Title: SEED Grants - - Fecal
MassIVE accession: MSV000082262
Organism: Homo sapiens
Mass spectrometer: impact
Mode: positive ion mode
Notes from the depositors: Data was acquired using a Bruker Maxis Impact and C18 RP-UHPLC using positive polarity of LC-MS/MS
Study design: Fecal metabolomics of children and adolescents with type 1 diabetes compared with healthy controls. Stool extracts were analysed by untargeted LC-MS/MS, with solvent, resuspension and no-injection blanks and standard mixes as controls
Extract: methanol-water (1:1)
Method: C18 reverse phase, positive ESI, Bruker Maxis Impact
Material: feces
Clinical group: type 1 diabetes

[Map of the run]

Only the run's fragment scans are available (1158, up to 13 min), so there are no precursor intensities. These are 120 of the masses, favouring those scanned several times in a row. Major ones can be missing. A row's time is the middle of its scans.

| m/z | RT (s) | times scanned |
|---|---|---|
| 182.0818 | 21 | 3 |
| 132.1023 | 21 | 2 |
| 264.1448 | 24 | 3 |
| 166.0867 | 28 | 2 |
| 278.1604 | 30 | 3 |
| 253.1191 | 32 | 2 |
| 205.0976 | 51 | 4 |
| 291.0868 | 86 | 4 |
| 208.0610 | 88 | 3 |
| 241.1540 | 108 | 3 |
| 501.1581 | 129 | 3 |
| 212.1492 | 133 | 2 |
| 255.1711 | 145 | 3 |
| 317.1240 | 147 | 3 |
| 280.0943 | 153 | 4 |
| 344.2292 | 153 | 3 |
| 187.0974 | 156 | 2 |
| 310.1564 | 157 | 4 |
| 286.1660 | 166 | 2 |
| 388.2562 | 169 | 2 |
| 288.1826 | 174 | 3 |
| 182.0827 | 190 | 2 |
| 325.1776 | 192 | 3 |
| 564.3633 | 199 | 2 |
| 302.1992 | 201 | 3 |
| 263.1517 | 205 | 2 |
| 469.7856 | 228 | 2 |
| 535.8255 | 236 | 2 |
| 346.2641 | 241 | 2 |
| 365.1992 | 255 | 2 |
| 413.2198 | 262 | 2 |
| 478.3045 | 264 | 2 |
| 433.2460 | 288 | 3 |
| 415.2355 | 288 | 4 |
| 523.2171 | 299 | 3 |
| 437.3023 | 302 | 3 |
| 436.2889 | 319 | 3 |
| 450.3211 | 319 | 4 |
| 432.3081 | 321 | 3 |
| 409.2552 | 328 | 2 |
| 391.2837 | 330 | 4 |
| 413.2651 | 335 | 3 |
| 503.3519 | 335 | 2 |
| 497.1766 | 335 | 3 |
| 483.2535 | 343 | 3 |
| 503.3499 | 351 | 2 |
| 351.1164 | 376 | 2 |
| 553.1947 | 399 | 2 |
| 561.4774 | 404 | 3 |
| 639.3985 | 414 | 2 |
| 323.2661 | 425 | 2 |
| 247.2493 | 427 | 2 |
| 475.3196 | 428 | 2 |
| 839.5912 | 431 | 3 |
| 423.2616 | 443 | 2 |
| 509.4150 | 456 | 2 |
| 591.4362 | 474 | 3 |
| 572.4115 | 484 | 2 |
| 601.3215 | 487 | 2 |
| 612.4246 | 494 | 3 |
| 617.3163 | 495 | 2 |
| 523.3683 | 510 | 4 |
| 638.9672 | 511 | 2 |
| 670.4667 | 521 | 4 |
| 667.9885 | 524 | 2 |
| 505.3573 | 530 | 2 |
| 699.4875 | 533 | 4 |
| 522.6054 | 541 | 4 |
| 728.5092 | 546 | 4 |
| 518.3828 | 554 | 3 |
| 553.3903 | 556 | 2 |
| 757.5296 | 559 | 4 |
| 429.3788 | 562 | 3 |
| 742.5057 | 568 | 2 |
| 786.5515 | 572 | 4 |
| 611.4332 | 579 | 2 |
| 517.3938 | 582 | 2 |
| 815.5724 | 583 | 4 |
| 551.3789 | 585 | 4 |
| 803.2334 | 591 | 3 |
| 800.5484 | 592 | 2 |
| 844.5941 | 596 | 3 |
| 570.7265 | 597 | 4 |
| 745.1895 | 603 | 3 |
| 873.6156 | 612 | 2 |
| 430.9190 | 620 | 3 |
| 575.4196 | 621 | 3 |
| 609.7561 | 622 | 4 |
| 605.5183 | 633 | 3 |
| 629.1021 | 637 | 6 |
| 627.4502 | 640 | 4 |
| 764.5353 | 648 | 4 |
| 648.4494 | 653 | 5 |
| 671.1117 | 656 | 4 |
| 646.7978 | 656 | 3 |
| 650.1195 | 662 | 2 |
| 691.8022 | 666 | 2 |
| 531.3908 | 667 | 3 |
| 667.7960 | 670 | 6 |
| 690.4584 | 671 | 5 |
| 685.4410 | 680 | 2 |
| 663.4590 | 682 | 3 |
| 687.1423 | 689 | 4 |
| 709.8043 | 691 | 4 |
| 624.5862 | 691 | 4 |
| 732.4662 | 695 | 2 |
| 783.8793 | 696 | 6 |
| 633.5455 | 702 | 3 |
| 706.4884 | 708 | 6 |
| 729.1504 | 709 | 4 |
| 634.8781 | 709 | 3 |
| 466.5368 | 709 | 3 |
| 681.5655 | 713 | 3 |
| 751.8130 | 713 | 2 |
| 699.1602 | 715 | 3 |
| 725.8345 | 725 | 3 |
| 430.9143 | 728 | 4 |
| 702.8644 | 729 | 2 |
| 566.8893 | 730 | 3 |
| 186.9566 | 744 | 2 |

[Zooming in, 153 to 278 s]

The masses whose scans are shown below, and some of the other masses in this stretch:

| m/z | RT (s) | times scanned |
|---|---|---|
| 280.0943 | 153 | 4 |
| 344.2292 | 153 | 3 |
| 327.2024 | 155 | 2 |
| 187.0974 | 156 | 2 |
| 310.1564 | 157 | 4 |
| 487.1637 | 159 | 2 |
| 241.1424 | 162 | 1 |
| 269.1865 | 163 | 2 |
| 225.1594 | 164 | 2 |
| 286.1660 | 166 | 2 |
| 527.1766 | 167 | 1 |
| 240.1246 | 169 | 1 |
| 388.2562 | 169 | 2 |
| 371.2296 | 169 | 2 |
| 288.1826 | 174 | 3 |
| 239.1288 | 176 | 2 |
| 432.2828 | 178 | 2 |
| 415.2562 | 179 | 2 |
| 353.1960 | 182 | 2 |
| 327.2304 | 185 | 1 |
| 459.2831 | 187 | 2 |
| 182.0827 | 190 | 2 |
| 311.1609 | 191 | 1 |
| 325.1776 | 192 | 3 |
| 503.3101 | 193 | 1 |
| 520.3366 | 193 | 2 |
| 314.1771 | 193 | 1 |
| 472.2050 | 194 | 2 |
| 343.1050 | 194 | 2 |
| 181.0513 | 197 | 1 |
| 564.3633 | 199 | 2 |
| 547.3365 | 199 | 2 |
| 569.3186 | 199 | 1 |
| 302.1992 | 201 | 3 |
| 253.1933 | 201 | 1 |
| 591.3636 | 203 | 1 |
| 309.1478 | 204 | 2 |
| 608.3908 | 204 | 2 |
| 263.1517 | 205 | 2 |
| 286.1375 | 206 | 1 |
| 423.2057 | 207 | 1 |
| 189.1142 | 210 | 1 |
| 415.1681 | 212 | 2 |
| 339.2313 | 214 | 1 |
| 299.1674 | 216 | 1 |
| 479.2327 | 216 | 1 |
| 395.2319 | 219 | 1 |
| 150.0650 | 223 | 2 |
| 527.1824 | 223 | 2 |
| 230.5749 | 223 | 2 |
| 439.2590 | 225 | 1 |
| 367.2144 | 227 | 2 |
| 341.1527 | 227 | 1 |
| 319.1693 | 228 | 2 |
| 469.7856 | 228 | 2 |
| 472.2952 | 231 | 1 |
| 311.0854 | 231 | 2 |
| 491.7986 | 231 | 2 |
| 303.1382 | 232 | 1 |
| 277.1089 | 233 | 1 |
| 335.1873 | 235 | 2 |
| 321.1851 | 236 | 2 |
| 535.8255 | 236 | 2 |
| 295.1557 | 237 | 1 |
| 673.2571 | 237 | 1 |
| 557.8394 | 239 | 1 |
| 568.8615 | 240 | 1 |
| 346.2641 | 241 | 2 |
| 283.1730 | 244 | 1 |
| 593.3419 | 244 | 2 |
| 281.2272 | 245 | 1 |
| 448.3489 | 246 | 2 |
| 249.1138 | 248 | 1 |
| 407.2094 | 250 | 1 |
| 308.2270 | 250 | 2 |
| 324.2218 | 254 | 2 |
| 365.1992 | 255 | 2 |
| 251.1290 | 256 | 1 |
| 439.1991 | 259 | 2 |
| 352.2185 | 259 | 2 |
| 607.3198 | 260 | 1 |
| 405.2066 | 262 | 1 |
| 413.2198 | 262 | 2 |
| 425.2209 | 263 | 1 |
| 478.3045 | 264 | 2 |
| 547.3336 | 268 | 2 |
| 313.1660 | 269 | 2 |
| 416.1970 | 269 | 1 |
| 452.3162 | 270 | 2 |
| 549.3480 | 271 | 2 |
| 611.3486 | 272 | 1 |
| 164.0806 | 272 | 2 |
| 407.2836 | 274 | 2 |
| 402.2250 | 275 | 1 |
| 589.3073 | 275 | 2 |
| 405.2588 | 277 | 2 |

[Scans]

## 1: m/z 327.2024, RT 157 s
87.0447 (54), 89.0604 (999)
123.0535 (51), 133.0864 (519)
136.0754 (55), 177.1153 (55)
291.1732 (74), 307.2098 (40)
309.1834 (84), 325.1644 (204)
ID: Tentatively heptaethylene glycol, OCCOCCOCCOCCOCCOCCOCCO (C14H30O8, [M+H]+). This scan alone may not settle the call.
Fragment ions: m/z 87.0447 C4H7O2+; m/z 89.0604 C4H9O2+; m/z 133.0864 C6H13O3+
Structure candidates for C14H30O8 [M+H]+, most likely first: heptaethylene glycol, OCCOCCOCCOCCOCCOCCOCCO: 0.67; none of these: 0.33

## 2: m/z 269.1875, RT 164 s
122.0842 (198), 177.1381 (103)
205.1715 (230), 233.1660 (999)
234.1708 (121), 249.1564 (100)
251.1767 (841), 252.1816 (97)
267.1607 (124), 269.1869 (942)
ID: Ion formula probably C14H25N2O3+.
Fragment ions: m/z 177.1381 C11H17N2+ (C3H8O3 lost); m/z 205.1715 C13H21N2+ (CH2O2 + H2O lost); m/z 233.1660 C14H21N2O+ (2 H2O lost); m/z 251.1767 C14H23N2O2+ (H2O lost); m/z 269.1869 C14H25N2O3+ (precursor)

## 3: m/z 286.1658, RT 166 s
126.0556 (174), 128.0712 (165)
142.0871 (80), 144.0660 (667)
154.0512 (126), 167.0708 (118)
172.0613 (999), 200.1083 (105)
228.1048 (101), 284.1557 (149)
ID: Ion C14H24NO5+, likely [M+H]+ of C14H23NO5; structure open. Likely class: Carboxylic acids and derivatives.
Fragment ions: m/z 126.0556 C6H8NO2+; m/z 128.0712 C6H10NO2+; m/z 142.0871 C7H12NO2+; m/z 144.0660 C6H10NO3+; m/z 154.0512 C7H8NO3+; m/z 167.0708 C9H11O3+; m/z 172.0613 C7H10NO4+; m/z 200.1083 C13H14NO+

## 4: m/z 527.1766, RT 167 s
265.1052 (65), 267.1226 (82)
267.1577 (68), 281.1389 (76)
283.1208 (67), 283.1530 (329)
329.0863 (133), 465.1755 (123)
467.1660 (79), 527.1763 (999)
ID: Ion C22H32NaO13+, likely [M+Na]+ of C22H32O13; structure open.
Fragment ions: m/z 283.1208 C14H19O6+; m/z 465.1755 C21H30NaO10+ (CH2O3 lost); m/z 527.1763 C22H32NaO13+ (precursor)
Structure candidates for C22H32O13 [M+Na]+, most likely first: COc1cc(CC(O)CO)ccc1OC1OC(COC(=O)CC(C)(O)CC(=O)O)C(O)C(O)C1O (in silico): 0.16; none of these: 0.84

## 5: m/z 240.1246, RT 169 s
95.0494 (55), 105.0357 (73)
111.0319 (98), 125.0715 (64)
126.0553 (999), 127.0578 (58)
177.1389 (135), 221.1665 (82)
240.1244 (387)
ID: Ion C12H18NO4+, likely [M+H]+ of C12H17NO4; structure open.
Fragment ions: m/z 95.0494 C6H7O+; m/z 126.0553 C6H8NO2+; m/z 240.1244 C12H18NO4+ (precursor)

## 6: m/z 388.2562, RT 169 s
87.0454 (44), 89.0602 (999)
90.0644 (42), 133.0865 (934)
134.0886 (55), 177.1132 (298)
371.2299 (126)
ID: Likely Octaethylene glycol, OCCOCCOCCOCCOCCOCCOCCOCCO (C16H34O9, [M+NH4]+). Likely class: Organooxygen compounds.
Fragment ions: m/z 87.0454 C4H7O2+; m/z 89.0602 C4H9O2+ (*CCOCCO); m/z 133.0865 C6H13O3+ (*CCOCCOCCO); m/z 177.1132 C8H17O4+ (*CCOCCOCCOCCO); m/z 371.2299 C16H35O9+ (NH3 lost)
Structure candidates for C16H34O9 [M+NH4]+, most likely first: Octaethylene glycol, OCCOCCOCCOCCOCCOCCOCCOCCO: 0.89; none of these: 0.11

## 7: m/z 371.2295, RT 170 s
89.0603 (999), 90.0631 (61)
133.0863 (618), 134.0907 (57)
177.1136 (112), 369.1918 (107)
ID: Comes out with scan 6, and together they fit one molecule, C16H34O9, as [M+NH4]+ there and [M+H]+ here. Likely Octaethylene glycol, OCCOCCOCCOCCOCCOCCOCCOCCO (C16H34O9, [M+H]+). Likely class: Organooxygen compounds.
Fragment ions: m/z 89.0603 C4H9O2+ (*CCOCCO); m/z 133.0863 C6H13O3+ (*CCOCCOCCO); m/z 177.1136 C8H17O4+ (*CCOCCOCCOCCO)
Structure candidates for C16H34O9 [M+H]+, most likely first: Octaethylene glycol, OCCOCCOCCOCCOCCOCCOCCOCCO: 0.89; none of these: 0.11

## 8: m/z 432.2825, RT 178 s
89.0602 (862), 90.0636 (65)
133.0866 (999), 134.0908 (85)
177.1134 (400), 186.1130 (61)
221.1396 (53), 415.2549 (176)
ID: Likely Nonaethylene glycol, OCCOCCOCCOCCOCCOCCOCCOCCOCCO (C18H38O10, [M+NH4]+). Likely class: Organooxygen compounds.
Fragment ions: m/z 89.0602 C4H9O2+ (*CCOCCO); m/z 133.0866 C6H13O3+ (*CCOCCOCCO); m/z 177.1134 C8H17O4+ (*CCOCCOCCOCCO); m/z 186.1130 C9H16NO3+; m/z 221.1396 C10H21O5+ (*CCOCCOCCOCCOCCO); m/z 415.2549 C18H39O10+ (NH3 lost)
Structure candidates for C18H38O10 [M+NH4]+, most likely first: Nonaethylene glycol, OCCOCCOCCOCCOCCOCCOCCOCCOCCO: 0.86; none of these: 0.14

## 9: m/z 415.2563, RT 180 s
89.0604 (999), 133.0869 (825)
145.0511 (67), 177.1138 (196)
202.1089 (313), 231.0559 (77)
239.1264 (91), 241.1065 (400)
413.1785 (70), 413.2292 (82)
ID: Comes out with scan 8, and the two masses fit one molecule, C18H38O10, as [M+NH4]+ there and [M+H]+ here. Likely Nonaethylene glycol, OCCOCCOCCOCCOCCOCCOCCOCCOCCO (C18H38O10, [M+H]+). Likely class: Organooxygen compounds.
Fragment ions: m/z 89.0604 C4H9O2+ (*CCOCCO); m/z 133.0869 C6H13O3+ (*CCOCCOCCO); m/z 145.0511 C6H9O4+; m/z 177.1138 C8H17O4+ (*CCOCCOCCOCCO)
Structure candidates for C18H38O10 [M+H]+, most likely first: Nonaethylene glycol, OCCOCCOCCOCCOCCOCCOCCOCCOCCO: 0.77; none of these: 0.23

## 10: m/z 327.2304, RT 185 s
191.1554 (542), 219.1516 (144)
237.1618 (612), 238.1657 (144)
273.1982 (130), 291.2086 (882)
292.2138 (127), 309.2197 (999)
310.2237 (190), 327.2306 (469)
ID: Ion C17H31N2O4+, likely [M+H]+ of C17H30N2O4; structure open.
Fragment ions: m/z 191.1554 C12H19N2+; m/z 237.1618 C13H21N2O2+ (C4H10O2 lost); m/z 273.1982 C17H25N2O+ (3 H2O lost); m/z 291.2086 C17H27N2O2+ (2 H2O lost); m/z 309.2197 C17H29N2O3+ (H2O lost); m/z 327.2306 C17H31N2O4+ (precursor)

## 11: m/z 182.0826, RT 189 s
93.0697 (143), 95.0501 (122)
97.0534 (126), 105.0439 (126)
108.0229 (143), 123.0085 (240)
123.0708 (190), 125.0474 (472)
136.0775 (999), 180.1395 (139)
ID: Ion C9H12NO3+, likely [M+H]+ of C9H11NO3; structure open. Likely class: Carboxylic acids and derivatives.
Fragment ions: m/z 93.0697 C7H9+ (C2H3NO3 lost); m/z 95.0501 C6H7O+ (C3H5NO2 lost); m/z 136.0775 C8H10NO+ (CH2O2 lost)

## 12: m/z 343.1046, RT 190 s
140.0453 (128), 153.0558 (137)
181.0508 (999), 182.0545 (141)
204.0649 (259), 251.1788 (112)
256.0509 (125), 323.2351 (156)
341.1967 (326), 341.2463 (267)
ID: Ion formula probably C15H19O9+. This scan alone may not settle the call.
Fragment ions: m/z 153.0558 C8H9O3+; m/z 181.0508 C9H9O4+
Structure candidates for C15H20O10 [M+H-H2O]+, most likely first: COc1cc(C(=O)OCC2OC(O)C(O)C(O)C2O)cc(OC)c1O: 0.21; Benzoic acid + 1O, 2MeO, O-Hex, COc1cc(C(=O)OC2OC(CO)C(O)C(O)C2O)cc(OC)c1O: 0.06; COc1cc(C(=O)OC2C(O)OC(CO)C(O)C2O)cc(OC)c1O: 0.03; COc1cc(C(=O)OC2C(O)C(O)OC(CO)C2O)cc(OC)c1O (in silico): 0.03; none of these: 0.67

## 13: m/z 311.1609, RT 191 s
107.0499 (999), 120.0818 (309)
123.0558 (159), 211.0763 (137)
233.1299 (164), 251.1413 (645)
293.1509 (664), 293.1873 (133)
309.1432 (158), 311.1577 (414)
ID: The ion is C15H23N2O5+. This scan alone may not settle the call.
Fragment ions: m/z 107.0499 C7H7O+; m/z 120.0818 C8H10N+; m/z 123.0558 C6H7N2O+; m/z 211.0763 C14H11O2+; m/z 233.1299 C13H17N2O2+ (C2H6O3 lost); m/z 251.1413 C13H19N2O3+ (C2H4O2 lost); m/z 293.1509 C15H21N2O4+ (H2O lost); m/z 311.1577 C15H23N2O5+ (precursor)

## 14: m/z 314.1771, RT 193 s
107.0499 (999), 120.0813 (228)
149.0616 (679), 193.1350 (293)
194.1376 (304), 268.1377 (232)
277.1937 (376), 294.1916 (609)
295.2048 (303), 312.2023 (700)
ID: The ion is C19H24NO3+. This scan alone may not settle the call. Much of the strong signal is not assigned to this ion.

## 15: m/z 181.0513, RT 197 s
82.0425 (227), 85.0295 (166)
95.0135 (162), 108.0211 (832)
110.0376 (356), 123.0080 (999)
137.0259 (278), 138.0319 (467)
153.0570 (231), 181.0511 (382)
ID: Ion formula probably C9H9O4+. Possibly formed in the source.
Fragment ions: m/z 85.0295 C4H5O2+ (C5H4O2 lost); m/z 95.0135 C5H3O2+ (C4H6O2 lost); m/z 181.0511 C9H9O4+ (precursor)

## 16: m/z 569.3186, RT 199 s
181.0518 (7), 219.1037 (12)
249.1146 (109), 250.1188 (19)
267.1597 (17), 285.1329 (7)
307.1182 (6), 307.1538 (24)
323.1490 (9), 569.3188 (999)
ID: Tentatively dodecaethylene glycol, OCCOCCOCCOCCOCCOCCOCCOCCOCCOCCOCCOCCO (C24H50O13, [M+Na]+). Another ion of the same compound would help confirm this.
Fragment ions: m/z 181.0518 C9H9O4+; m/z 219.1037 C13H15O3+; m/z 249.1146 C14H17O4+; m/z 569.3188 C24H50NaO13+ (precursor)

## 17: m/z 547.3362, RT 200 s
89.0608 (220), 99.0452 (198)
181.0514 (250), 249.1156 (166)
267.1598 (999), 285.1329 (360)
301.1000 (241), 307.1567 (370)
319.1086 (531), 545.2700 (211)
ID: Appears at about the same time as scan 16, and the two masses fit one molecule, C24H50O13, as [M+Na]+ there and [M+H]+ here. Likely dodecaethylene glycol, OCCOCCOCCOCCOCCOCCOCCOCCOCCOCCOCCOCCO (C24H50O13, [M+H]+). This scan alone may not settle the call.
Fragment ions: m/z 89.0608 C4H9O2+ (*CCOCCO); m/z 99.0452 C5H7O2+; m/z 181.0514 C9H9O4+; m/z 249.1156 C14H17O4+; m/z 267.1598 C15H23O4+; m/z 285.1329 C14H21O6+
Structure candidates for C24H50O13 [M+H]+, most likely first: dodecaethylene glycol, OCCOCCOCCOCCOCCOCCOCCOCCOCCOCCOCCOCCO: 0.73; OCCOCCOCCOCCOCCOCCCCOCCOCCOCCOCCOCCOO: 0.03; none of these: 0.24

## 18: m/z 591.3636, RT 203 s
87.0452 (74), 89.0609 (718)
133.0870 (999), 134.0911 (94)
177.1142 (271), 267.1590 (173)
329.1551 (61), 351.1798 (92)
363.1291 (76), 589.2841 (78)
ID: Tentatively HO-PEG13-OH, OCCOCCOCCOCCOCCOCCOCCOCCOCCOCCOCCOCCOCCO (C26H54O14, [M+H]+). Likely class: Organooxygen compounds. This scan alone may not settle the call.
Fragment ions: m/z 87.0452 C4H7O2+; m/z 89.0609 C4H9O2+; m/z 133.0870 C6H13O3+; m/z 177.1142 C8H17O4+; m/z 267.1590 C15H23O4+
Structure candidates for C26H54O14 [M+H]+, most likely first: HO-PEG13-OH, OCCOCCOCCOCCOCCOCCOCCOCCOCCOCCOCCOCCOCCO: 0.70; none of these: 0.30

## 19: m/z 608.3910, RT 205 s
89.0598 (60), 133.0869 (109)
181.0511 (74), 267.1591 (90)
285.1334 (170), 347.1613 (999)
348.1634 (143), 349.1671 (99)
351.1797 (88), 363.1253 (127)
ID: Elutes with scan 18, and together they fit one molecule, C26H54O14, as [M+H]+ there and [M+NH4]+ here. The ion is then C26H58NO14+.

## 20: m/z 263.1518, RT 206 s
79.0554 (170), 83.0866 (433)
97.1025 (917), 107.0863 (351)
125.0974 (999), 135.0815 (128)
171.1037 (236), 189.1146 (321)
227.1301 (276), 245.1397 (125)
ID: Probably MG 9:1;O2, C12H22O6, as [M+H]+. This scan alone may not settle the call.
Fragment ions: m/z 79.0554 C6H7+; m/z 83.0866 C6H11+; m/z 97.1025 C7H13+; m/z 107.0863 C8H11+; m/z 125.0974 C8H13O+; m/z 135.0815 C9H11O+; m/z 171.1037 C9H15O3+ (C3H8O3 lost); m/z 189.1146 C9H17O4+ (C3H6O2 lost); m/z 227.1301 C12H19O4+ (2 H2O lost); m/z 245.1397 C12H21O5+ (H2O lost)

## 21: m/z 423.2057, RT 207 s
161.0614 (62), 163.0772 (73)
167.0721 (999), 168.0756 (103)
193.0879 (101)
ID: Ion formula probably C22H31O8+. This scan alone may not settle the call.
Fragment ions: m/z 161.0614 C10H9O2+; m/z 163.0772 C10H11O2+; m/z 167.0721 C9H11O3+; m/z 193.0879 C11H13O3+
Structure candidates for C22H30O8 [M+H]+, most likely first: 5,5'-Dimethoxysecoisolariciresinol, COc1cc(CC(CO)C(CO)Cc2cc(OC)c(O)c(OC)c2)cc(OC)c1O: 0.36; none of these: 0.64

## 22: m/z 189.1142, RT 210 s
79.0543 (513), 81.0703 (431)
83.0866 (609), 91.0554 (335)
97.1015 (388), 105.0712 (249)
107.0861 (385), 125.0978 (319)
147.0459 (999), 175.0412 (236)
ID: The ion is C9H17O4+. Likely class: Fatty Acyls.
Fragment ions: m/z 79.0543 C6H7+; m/z 81.0703 C6H9+; m/z 83.0866 C6H11+; m/z 91.0554 C7H7+; m/z 97.1015 C7H13+ (C2H4O4 lost); m/z 105.0712 C8H9+; m/z 107.0861 C8H11+; m/z 125.0978 C8H13O+ (CH2O2 + H2O lost)

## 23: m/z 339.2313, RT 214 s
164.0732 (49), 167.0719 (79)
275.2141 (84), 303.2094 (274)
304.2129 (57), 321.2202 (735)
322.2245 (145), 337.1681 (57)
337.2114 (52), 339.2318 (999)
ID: Ion C18H31N2O4+, likely [M+H]+ of C18H30N2O4; structure open.
Fragment ions: m/z 167.0719 C9H11O3+; m/z 275.2141 C17H27N2O+ (CH2O2 + H2O lost); m/z 303.2094 C18H27N2O2+ (2 H2O lost); m/z 321.2202 C18H29N2O3+ (H2O lost); m/z 339.2318 C18H31N2O4+ (precursor)

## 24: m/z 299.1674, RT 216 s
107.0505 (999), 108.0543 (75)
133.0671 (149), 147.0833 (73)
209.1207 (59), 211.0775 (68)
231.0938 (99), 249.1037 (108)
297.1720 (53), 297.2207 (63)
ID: Ion formula probably C19H23O3+. This scan alone may not settle the call.
Fragment ions: m/z 107.0505 C7H7O+; m/z 211.0775 C14H11O2+ (C5H12O lost)

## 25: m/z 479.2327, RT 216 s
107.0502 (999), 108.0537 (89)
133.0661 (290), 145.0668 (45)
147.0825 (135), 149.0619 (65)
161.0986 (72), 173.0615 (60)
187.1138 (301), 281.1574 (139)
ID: Ion C25H35O9+, likely [M+H]+ of C25H34O9; structure open. This scan alone may not settle the call.
Fragment ions: m/z 107.0502 C7H7O+; m/z 133.0661 C9H9O+; m/z 145.0668 C10H9O+; m/z 147.0825 C10H11O+; m/z 149.0619 C9H9O2+; m/z 173.0615 C11H9O2+; m/z 187.1138 C13H15O+
Structure candidates for C25H34O9 [M+H]+, most likely first: OCC1OC(OC(CCc2ccc(O)cc2)CC(O)CCc2ccc(O)cc2)C(O)C(O)C1O: 0.16; none of these: 0.84

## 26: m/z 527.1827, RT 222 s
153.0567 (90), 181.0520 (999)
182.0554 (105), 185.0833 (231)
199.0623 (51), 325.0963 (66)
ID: [M+H]+ of C24H30O13; a weak lead is COc1cc(C(=O)OCC2OC(Oc3cc(OC)c(OC)c(OC)c3)C(O)C(O)C2O)cc(OC)c1O or something close to it. Likely class: Tannins.
Fragment ions: m/z 153.0567 C8H9O3+; m/z 181.0520 C9H9O4+; m/z 185.0833 C9H13O4+; m/z 199.0623 C9H11O5+
Structure candidates for C24H30O13 [M+H]+, most likely first: COc1cc(C(=O)OCC2OC(Oc3cc(OC)c(OC)c(OC)c3)C(O)C(O)C2O)cc(OC)c1O: 0.12; COc1cc(OC)c(OC2OC(COC(=O)c3cc(OC)c(O)c(OC)c3)C(O)C(O)C2O)c(OC)c1 (in silico): 0.04; none of these: 0.84

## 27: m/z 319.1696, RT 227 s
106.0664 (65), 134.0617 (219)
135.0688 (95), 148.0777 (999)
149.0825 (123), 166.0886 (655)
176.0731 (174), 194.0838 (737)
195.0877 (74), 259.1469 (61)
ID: Ion C17H23N2O4+, likely [M+H]+ of C17H22N2O4; structure open.
Fragment ions: m/z 106.0664 C7H8N+; m/z 134.0617 C8H8NO+; m/z 148.0777 C9H10NO+; m/z 194.0838 C10H12NO3+; m/z 259.1469 C15H19N2O2+ (C2H4O2 lost)

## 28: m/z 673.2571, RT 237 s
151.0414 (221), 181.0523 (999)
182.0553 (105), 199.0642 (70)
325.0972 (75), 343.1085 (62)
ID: The ion is C34H41O14+. Much of the strong signal is not assigned to this ion.

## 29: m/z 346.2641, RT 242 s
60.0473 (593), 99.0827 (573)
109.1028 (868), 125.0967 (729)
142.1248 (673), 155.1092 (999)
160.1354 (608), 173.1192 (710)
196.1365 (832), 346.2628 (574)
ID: Ion C18H36NO5+, likely [M+H]+ of C18H35NO5; structure open.
Fragment ions: m/z 109.1028 C8H13+; m/z 125.0967 C8H13O+; m/z 142.1248 C8H16NO+; m/z 160.1354 C8H18NO2+; m/z 173.1192 C9H17O3+; m/z 346.2628 C18H36NO5+ (precursor)

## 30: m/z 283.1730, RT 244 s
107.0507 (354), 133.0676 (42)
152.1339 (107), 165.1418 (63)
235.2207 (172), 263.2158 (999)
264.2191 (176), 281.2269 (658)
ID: Ion formula probably C19H23O2+. This scan alone may not settle the call. Much of the strong signal is not assigned to this ion.

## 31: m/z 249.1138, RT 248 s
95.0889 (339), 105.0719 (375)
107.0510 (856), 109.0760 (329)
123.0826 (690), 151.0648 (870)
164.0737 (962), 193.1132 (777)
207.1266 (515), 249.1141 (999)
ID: Ion formula probably C14H17O4+. This scan alone may not settle the call. Much of the strong signal is not assigned to this ion.

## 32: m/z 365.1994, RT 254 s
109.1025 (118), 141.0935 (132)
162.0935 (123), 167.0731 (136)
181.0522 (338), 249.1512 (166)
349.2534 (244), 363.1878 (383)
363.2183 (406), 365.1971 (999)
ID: Ion formula probably C20H29O6+. This scan alone may not settle the call.

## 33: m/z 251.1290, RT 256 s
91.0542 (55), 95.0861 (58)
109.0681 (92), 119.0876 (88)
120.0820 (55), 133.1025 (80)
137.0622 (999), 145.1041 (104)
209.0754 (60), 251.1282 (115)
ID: Ion formula probably C14H19O4+. This scan alone may not settle the call. Much of the strong signal is not assigned to this ion.

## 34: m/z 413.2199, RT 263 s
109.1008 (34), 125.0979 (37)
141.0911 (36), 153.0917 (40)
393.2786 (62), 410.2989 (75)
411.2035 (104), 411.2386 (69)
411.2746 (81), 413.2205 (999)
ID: Ion formula probably C19H34NaO8+. Another ion of the same compound would help confirm this.

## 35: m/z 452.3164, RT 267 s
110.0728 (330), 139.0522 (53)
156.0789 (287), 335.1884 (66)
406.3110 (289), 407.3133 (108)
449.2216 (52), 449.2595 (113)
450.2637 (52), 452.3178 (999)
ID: Ion formula probably C24H42N3O5+. This scan alone may not settle the call.
Fragment ions: m/z 139.0522 C6H7N2O2+; m/z 335.1884 C19H27O5+; m/z 406.3110 C23H40N3O3+ (CH2O2 lost); m/z 452.3178 C24H42N3O5+ (precursor)

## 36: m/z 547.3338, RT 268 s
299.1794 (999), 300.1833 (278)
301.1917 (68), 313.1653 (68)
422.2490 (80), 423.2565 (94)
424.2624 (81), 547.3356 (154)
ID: Ion C32H43N4O4+, likely [M+H]+ of C32H42N4O4; structure open. This scan alone may not settle the call.
Fragment ions: m/z 301.1917 C18H25N2O2+; m/z 313.1653 C17H21N4O2+

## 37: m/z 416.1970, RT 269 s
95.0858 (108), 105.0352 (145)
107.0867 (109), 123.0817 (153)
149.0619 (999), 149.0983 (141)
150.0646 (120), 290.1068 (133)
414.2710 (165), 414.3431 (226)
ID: Ion C19H30NO9+, likely [M+NH4]+ of C19H26O9; structure open. This scan alone may not settle the call.
Fragment ions: m/z 95.0858 C7H11+; m/z 105.0352 C7H5O+; m/z 107.0867 C8H11+; m/z 123.0817 C8H11O+; m/z 149.0619 C9H9O2+
Structure candidates for C19H26O9 [M+NH4]+, most likely first: O=C(CCC(=O)OCCOCCOC(=O)c1ccccc1)OCCOCCO (in silico): 0.15; none of these: 0.85

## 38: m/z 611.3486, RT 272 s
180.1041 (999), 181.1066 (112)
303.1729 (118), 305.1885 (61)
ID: Ion formula probably C33H47N4O7+. Likely class: Tetrapyrroles and derivatives.
Fragment ions: m/z 180.1041 C10H14NO2+

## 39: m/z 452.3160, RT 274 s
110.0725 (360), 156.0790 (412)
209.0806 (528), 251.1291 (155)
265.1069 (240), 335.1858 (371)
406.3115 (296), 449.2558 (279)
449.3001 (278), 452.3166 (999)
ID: Ion formula probably C24H42N3O5+. This scan alone may not settle the call.
Fragment ions: m/z 110.0725 C5H8N3+; m/z 209.0806 C11H13O4+; m/z 251.1291 C14H19O4+; m/z 265.1069 C14H17O5+; m/z 335.1858 C19H27O5+; m/z 406.3115 C23H40N3O3+ (CH2O2 lost); m/z 452.3166 C24H42N3O5+ (precursor)

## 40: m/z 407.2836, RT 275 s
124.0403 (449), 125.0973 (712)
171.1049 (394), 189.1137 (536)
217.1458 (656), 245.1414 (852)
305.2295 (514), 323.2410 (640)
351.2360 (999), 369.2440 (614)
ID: Ion formula probably C24H39O5+.
Fragment ions: m/z 125.0973 C8H13O+; m/z 189.1137 C9H17O4+; m/z 217.1458 C11H21O4+; m/z 245.1414 C12H21O5+; m/z 323.2410 C23H31O+
Structure candidates for C24H38O5 [M+H]+, most likely first: 3-alpha-7-beta-12-keto, CC(CCC(=O)O)C1CCC2C3C(O)CC4CC(O)CCC4(C)C3CC(=O)C12C: 0.18; none of these: 0.82

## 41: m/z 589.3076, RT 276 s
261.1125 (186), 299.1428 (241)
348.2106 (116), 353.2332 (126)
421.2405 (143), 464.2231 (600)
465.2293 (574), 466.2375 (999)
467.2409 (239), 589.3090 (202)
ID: Ion C33H41N4O6+, likely [M+H]+ of C33H40N4O6; structure open. Likely class: Tetrapyrroles and derivatives.
Fragment ions: m/z 465.2293 C28H33O6+
Structure candidates for C33H40N4O6 [M+H]+, most likely first: CC=C1C(=CC2=NC(=Cc3[nH]c(CC4NC(=O)C(CC)=C4C)c(C)c3CCC(=O)O)C(CCC(=O)O)=C2C)NC(=O)C1C (in silico): 0.13; none of these: 0.87

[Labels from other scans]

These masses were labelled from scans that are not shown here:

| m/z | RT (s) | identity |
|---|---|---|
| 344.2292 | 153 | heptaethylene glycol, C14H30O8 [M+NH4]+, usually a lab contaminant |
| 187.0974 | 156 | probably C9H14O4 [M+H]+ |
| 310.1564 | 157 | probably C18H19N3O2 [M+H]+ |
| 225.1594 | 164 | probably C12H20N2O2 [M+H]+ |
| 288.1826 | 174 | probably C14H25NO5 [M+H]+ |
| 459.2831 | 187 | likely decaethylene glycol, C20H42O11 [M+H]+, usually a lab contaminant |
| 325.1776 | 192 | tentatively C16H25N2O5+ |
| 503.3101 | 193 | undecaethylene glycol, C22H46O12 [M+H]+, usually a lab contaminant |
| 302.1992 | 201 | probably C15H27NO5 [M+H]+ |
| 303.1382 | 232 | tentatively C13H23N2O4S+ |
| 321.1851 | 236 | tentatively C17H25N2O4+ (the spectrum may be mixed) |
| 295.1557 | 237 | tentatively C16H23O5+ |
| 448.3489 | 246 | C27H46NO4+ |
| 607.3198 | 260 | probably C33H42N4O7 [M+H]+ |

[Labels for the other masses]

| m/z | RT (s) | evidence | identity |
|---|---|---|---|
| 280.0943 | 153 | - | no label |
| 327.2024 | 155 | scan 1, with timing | probably [M+H]+ of the molecule that gives 344.2292 (heptaethylene glycol), usually a lab contaminant |
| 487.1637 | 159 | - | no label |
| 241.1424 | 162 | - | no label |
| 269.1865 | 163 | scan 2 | tentatively C14H25N2O3+ |
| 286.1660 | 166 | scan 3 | probably C14H23NO5 [M+H]+ |
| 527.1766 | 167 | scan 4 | probably C22H32O13 [M+Na]+ |
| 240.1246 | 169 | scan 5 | probably C12H17NO4 [M+H]+ |
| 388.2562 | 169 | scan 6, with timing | probably [M+NH4]+ of the molecule that gives 371.2296 (likely Octaethylene glycol), usually a lab contaminant |
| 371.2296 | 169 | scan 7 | likely Octaethylene glycol, C16H34O9 [M+H]+, usually a lab contaminant |
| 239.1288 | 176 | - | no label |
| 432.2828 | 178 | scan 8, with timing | probably [M+NH4]+ of the molecule that gives 415.2562 (likely Nonaethylene glycol), usually a lab contaminant |
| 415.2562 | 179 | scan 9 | likely Nonaethylene glycol, C18H38O10 [M+H]+, usually a lab contaminant |
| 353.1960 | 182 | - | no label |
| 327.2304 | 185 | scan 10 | probably C17H30N2O4 [M+H]+ |
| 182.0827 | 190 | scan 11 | probably C9H11NO3 [M+H]+ |
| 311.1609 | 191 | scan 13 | probably C15H23N2O5+ |
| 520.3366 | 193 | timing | probably [M+NH4]+ of the molecule that gives 503.3101 (undecaethylene glycol), usually a lab contaminant |
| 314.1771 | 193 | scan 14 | probably C19H24NO3+ (the spectrum may be mixed) |
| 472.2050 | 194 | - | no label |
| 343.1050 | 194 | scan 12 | tentatively C15H19O9+ |
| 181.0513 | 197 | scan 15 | tentatively C9H9O4+ |
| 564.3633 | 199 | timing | probably [M+NH4]+ of the molecule that gives 547.3365 (likely dodecaethylene glycol), usually a lab contaminant |
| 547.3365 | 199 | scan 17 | likely dodecaethylene glycol, C24H50O13 [M+H]+, usually a lab contaminant |
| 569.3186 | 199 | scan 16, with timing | probably [M+Na]+ of the molecule that gives 547.3365 (likely dodecaethylene glycol), usually a lab contaminant |
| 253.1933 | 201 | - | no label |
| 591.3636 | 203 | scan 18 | tentatively HO-PEG13-OH, C26H54O14 [M+H]+, usually a lab contaminant |
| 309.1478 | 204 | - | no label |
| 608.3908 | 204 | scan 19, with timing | probably [M+NH4]+ of the molecule that gives 591.3636 (tentatively HO-PEG13-OH), usually a lab contaminant |
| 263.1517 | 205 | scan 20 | likely MG 9:1;O2, C12H22O6 [M+H]+ |
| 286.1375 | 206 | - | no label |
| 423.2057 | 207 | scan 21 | tentatively C22H31O8+ |
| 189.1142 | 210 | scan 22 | C9H17O4+ |
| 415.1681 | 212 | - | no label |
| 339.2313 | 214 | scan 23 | probably C18H30N2O4 [M+H]+ |
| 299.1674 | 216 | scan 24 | tentatively C19H23O3+ |
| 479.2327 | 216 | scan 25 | probably C25H34O9 [M+H]+ |
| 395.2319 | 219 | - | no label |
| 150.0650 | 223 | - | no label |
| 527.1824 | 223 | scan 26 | tentatively COc1cc(C(=O)OCC2OC(Oc3cc(OC)c(OC)c(OC)c3)C(O)C(O)C2O)cc(OC)c1O or an isomer, C24H30O13 [M+H]+ |
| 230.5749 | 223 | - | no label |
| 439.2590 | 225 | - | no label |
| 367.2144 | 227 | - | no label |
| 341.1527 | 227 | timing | probably [M+Na]+ of the molecule that gives 319.1693 (C17H22N2O4) |
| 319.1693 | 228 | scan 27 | probably C17H22N2O4 [M+H]+ |
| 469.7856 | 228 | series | probably a PEG-type polymer or detergent, one of a series with steps of C2H4O |
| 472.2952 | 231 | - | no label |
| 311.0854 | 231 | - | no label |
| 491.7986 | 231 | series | probably a PEG-type polymer or detergent, one of a series with steps of C2H4O |
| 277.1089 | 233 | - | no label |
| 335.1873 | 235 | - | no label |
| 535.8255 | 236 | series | probably a PEG-type polymer or detergent, one of a series with steps of C2H4O |
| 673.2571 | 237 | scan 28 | probably C34H41O14+ (the spectrum may be mixed) |
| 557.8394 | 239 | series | probably a PEG-type polymer or detergent, one of a series with steps of C2H4O |
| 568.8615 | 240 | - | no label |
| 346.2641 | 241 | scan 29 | probably C18H35NO5 [M+H]+ |
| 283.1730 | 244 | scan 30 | tentatively C19H23O2+ (the spectrum may be mixed) |
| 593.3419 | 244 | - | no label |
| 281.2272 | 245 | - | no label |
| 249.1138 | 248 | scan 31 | tentatively C14H17O4+ (the spectrum may be mixed) |
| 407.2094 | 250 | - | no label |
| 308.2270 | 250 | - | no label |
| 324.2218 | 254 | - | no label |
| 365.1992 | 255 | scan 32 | tentatively C20H29O6+ |
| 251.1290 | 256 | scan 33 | tentatively C14H19O4+ (the spectrum may be mixed) |
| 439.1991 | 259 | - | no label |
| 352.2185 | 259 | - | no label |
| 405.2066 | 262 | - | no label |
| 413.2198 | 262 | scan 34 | tentatively C19H34NaO8+ |
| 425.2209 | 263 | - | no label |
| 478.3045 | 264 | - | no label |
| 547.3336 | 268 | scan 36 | probably C32H42N4O4 [M+H]+ |
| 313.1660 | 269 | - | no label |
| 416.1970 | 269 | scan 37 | probably C19H26O9 [M+NH4]+ |
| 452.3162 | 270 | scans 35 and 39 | tentatively C24H42N3O5+ |
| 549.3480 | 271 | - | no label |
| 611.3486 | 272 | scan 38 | tentatively C33H47N4O7+ |
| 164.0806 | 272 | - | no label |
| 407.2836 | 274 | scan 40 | tentatively C24H39O5+ |
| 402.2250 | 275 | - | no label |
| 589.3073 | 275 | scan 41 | probably C33H40N4O6 [M+H]+ |
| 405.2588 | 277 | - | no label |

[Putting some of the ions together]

- At 153 s, 2 masses probably come from one molecule, heptaethylene glycol (C14H30O8), usually a lab contaminant: 344.2292 [M+NH4]+ and 327.2024 [M+H]+.
- At 169 s, 2 masses probably come from one molecule, likely Octaethylene glycol (C16H34O9), usually a lab contaminant: 371.2296 [M+H]+ and 388.2562 [M+NH4]+.
- At 179 s, 2 masses probably come from one molecule, likely Nonaethylene glycol (C18H38O10), usually a lab contaminant: 415.2562 [M+H]+ and 432.2828 [M+NH4]+.
- At 193 s, 2 masses probably come from one molecule, undecaethylene glycol (C22H46O12), usually a lab contaminant: 503.3101 [M+H]+ and 520.3366 [M+NH4]+.
- At 199 s, 3 masses probably come from one molecule, likely dodecaethylene glycol (C24H50O13), usually a lab contaminant: 547.3365 [M+H]+, 569.3186 [M+Na]+ and 564.3633 [M+NH4]+.
- At 203 s, 2 masses probably come from one molecule, tentatively HO-PEG13-OH (C26H54O14), usually a lab contaminant: 591.3636 [M+H]+ and 608.3908 [M+NH4]+.
- At 228 s, 2 masses probably come from one molecule, C17H22N2O4: 319.1693 [M+H]+ and 341.1527 [M+Na]+.